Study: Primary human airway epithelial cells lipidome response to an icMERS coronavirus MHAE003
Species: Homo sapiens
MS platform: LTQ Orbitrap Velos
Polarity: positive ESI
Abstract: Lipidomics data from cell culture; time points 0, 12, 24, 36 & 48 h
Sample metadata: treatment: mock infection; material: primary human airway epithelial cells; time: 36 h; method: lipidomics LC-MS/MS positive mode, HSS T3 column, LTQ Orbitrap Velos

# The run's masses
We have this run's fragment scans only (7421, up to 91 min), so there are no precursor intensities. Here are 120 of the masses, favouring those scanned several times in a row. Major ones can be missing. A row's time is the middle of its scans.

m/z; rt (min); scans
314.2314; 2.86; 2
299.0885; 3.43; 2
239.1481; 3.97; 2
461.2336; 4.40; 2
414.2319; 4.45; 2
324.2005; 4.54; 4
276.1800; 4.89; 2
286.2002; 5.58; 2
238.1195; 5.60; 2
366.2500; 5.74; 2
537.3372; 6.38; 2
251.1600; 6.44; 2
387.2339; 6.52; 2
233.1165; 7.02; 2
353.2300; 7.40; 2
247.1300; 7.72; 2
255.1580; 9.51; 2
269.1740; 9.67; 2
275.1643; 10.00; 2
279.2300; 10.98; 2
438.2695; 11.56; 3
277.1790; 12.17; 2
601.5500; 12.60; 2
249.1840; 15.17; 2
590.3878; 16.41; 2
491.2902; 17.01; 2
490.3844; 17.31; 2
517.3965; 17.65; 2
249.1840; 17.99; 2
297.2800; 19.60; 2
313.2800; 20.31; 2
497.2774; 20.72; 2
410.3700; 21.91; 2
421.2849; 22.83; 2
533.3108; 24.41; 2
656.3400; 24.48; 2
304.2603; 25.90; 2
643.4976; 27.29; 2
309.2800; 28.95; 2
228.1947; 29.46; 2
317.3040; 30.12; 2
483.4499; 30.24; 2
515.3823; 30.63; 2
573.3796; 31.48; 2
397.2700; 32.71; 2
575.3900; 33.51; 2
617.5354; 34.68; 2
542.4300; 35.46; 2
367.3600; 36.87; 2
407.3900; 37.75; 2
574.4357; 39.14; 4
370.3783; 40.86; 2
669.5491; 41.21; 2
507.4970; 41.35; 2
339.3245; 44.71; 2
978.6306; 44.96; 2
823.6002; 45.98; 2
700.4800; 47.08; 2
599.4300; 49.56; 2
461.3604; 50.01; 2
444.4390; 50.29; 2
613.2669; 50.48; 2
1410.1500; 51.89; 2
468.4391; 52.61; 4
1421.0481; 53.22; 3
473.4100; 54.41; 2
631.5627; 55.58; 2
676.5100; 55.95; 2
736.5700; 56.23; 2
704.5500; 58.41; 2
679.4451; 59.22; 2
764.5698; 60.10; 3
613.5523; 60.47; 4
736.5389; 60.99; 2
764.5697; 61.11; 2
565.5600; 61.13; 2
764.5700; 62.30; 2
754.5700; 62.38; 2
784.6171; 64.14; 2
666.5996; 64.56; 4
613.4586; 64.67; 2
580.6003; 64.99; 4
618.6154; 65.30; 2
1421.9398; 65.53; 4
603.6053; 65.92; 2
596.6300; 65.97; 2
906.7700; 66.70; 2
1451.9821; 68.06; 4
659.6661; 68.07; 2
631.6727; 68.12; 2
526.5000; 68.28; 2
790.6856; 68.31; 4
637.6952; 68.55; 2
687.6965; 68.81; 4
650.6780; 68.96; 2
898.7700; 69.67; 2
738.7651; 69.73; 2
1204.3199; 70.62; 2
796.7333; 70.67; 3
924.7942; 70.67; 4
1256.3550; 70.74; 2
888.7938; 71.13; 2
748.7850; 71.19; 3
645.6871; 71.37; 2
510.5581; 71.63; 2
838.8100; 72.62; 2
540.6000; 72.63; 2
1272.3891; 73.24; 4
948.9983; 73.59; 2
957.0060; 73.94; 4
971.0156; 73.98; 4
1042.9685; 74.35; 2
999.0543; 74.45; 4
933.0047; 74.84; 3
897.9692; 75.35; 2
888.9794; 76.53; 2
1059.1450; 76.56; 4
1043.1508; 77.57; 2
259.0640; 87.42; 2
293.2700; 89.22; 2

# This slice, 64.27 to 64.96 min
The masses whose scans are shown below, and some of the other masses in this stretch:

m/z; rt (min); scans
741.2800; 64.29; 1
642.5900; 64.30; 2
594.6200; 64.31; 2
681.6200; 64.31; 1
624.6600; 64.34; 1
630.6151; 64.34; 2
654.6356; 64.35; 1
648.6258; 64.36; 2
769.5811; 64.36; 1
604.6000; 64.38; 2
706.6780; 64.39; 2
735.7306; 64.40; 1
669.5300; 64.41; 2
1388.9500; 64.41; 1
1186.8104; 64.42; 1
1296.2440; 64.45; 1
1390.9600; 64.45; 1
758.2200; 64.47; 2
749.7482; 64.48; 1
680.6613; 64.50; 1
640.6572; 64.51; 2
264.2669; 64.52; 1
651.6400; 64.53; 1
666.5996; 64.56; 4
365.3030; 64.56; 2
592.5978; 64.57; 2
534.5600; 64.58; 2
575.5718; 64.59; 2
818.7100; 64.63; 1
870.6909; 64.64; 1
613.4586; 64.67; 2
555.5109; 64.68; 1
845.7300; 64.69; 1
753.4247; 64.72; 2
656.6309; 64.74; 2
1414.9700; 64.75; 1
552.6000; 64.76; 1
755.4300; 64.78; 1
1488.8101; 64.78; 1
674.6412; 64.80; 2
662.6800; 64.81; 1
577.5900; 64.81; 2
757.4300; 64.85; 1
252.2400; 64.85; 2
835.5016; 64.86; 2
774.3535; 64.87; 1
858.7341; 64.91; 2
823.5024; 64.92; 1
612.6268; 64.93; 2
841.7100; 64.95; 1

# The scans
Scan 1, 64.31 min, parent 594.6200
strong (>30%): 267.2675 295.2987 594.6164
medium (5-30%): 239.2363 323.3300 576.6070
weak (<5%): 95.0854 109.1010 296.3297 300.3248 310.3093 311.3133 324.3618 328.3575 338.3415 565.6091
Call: Low-mass fragments fit 109.1010 C8H13+, 95.0854 C7H11+.

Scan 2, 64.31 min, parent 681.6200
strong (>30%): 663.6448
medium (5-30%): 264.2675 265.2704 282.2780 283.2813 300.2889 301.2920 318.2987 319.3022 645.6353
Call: Likely inorganic or metal-containing ion. This scan alone may not settle the call.

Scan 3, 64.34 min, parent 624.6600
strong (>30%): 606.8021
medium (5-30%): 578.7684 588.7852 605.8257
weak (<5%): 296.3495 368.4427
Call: Ion formula probably C41H86NO2+. This scan alone may not settle the call.

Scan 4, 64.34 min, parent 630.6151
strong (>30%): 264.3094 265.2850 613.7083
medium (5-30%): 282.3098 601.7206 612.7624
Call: The ion is C42H80NO2+. This scan alone may not settle the call. Much of the strong signal is not assigned to this ion.

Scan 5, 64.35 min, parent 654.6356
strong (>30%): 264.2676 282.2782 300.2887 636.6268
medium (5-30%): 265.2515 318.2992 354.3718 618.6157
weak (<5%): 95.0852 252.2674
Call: Neutral losses: H2O to 636.6268, 2 H2O to 618.6157. Likely the lipid Cer 41:0;O3 (C41H83NO4, [M+H]+).

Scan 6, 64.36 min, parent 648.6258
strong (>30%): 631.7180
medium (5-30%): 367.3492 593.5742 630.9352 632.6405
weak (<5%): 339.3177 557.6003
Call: The ion is C42H82NO3+. This scan alone may not settle the call. Much of the strong signal is not assigned to this ion.

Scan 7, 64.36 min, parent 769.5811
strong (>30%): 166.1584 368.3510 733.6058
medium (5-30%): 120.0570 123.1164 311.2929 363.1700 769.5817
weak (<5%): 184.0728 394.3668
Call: Neutral losses: HCl to 733.6058. Low-mass fragments fit 166.1584 C11H20N+, 123.1164 C9H15+.

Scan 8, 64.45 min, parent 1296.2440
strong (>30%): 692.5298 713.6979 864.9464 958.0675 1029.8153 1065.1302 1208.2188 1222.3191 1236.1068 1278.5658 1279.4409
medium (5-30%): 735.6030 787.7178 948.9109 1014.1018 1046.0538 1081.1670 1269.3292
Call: Ion formula probably C84H163N2O6+. Another ion of the same compound would help confirm this.

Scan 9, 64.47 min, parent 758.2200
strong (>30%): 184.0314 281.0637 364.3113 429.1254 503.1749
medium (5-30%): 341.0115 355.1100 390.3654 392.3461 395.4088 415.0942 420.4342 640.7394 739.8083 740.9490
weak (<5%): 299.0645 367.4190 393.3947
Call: Likely siloxane background ion. This scan alone may not settle the call.

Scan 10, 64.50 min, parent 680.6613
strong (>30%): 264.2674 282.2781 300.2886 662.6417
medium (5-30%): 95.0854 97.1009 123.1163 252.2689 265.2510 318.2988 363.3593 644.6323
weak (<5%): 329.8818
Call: Low-mass fragments fit 123.1163 C9H15+, 97.1009 C7H13+, 95.0854 C7H11+.

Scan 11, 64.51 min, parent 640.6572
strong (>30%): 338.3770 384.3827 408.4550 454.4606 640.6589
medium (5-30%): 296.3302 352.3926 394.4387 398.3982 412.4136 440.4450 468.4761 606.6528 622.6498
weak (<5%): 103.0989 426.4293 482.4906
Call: Neutral losses: H2O to 622.6498. Ion formula probably C41H86NO3+.

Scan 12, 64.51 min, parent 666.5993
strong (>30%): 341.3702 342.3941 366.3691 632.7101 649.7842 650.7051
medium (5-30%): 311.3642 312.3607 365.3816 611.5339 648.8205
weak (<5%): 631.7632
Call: The ion is C41H80NO5+. This scan alone may not settle the call. Much of the strong signal is not assigned to this ion.

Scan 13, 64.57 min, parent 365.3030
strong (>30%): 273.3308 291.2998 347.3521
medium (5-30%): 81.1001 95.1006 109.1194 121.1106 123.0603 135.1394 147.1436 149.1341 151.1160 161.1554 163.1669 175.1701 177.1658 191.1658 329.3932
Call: The ion is C23H41O3+. This scan alone may not settle the call. Much of the strong signal is not assigned to this ion.

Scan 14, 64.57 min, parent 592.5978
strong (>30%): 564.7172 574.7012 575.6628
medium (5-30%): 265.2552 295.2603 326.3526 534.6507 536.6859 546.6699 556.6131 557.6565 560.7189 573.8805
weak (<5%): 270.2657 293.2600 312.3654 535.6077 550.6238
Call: The ion is C39H78NO2+. This scan alone may not settle the call.

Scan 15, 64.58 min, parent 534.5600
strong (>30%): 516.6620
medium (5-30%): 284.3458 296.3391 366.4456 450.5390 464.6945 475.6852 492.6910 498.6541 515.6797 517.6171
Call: The ion is C36H72NO+. This scan alone may not settle the call.

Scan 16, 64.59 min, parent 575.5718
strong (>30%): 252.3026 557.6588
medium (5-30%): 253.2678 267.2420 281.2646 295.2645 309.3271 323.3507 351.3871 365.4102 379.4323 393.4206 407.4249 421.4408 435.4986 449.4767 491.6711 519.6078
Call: The ion is C39H75O2+. Another ion of the same compound would help confirm this. Much of the strong signal is not assigned to this ion.

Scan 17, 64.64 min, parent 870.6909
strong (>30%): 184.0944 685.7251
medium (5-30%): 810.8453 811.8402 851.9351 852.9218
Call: Ion formula probably C50H97NO8P+.

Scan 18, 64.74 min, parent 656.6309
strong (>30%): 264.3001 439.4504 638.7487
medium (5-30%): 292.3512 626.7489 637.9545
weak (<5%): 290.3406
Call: Ion formula probably C44H82NO2+. This scan alone may not settle the call. Much of the strong signal is not assigned to this ion.

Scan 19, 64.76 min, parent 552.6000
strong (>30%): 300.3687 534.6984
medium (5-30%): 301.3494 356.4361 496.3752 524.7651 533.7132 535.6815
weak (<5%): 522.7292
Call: Likely inorganic or metal-containing ion. This scan alone may not settle the call.

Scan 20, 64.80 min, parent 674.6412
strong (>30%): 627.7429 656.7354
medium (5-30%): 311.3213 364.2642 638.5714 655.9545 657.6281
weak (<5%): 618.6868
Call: The ion is C44H84NO3+. This scan alone may not settle the call.

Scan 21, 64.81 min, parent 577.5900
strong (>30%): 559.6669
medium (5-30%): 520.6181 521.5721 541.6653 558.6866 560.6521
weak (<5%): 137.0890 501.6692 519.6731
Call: Ion formula probably C39H77O2+. This scan alone may not settle the call. Much of the strong signal is not assigned to this ion.

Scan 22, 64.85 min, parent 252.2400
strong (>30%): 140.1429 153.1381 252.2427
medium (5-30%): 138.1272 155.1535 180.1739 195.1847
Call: C15H30N3+; most likely C15H29N3 as [M+H]+. No structure assigned.

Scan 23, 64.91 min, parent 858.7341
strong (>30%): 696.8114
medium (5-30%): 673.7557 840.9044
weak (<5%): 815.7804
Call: Ion formula probably C50H100NO9+. Much of the strong signal is not assigned to this ion.

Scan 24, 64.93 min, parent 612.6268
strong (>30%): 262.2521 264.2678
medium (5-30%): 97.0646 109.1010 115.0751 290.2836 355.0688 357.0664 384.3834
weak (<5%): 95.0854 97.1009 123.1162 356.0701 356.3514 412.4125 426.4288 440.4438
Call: Low-mass fragments fit 109.1010 C8H13+. Candidate ion formulas, none certain: C39H82NO3+, score 0.84. The first would be C39H81NO3 as [M+H]+.

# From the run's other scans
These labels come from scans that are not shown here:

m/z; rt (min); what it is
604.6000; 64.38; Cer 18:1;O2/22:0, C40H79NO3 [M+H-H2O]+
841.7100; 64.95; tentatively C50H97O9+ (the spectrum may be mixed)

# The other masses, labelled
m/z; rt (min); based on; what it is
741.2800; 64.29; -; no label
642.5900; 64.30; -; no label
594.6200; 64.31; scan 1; no label
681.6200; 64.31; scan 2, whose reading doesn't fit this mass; no label
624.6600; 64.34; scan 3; tentatively C41H86NO2+
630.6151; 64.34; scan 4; probably C42H80NO2+ (the spectrum may be mixed)
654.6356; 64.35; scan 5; likely Cer 41:0;O3, C41H83NO4 [M+H]+
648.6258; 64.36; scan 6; probably C42H82NO3+ (the spectrum may be mixed)
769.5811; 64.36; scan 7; no label
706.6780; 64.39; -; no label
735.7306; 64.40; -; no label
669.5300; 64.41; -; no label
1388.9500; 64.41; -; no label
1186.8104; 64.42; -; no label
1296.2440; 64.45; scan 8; tentatively C84H163N2O6+
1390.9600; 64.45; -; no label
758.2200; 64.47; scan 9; probably a siloxane background ion
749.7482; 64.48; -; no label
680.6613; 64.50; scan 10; no label
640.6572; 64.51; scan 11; tentatively C41H86NO3+
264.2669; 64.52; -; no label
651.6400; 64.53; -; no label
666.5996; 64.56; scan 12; probably C41H80NO5+ (the spectrum may be mixed)
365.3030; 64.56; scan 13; probably C23H41O3+ (the spectrum may be mixed)
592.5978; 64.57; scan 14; probably C39H78NO2+
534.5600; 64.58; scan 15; probably C36H72NO+
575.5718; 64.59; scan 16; probably C39H75O2+ (the spectrum may be mixed)
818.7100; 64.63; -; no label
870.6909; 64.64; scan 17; tentatively C50H97NO8P+
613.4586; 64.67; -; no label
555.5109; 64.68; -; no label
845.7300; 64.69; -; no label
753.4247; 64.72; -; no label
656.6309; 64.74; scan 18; tentatively C44H82NO2+ (the spectrum may be mixed)
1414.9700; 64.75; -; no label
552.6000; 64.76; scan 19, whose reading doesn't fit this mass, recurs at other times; no label (perhaps background, or a peak's tail)
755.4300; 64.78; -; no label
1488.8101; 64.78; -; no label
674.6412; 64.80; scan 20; probably C44H84NO3+
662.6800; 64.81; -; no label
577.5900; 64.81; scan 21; tentatively C39H77O2+ (the spectrum may be mixed)
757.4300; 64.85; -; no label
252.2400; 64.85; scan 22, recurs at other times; probably C15H29N3 [M+H]+ (perhaps background, or a peak's tail)
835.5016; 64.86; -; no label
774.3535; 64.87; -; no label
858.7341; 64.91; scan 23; tentatively C50H100NO9+ (the spectrum may be mixed)
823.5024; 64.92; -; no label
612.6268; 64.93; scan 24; no label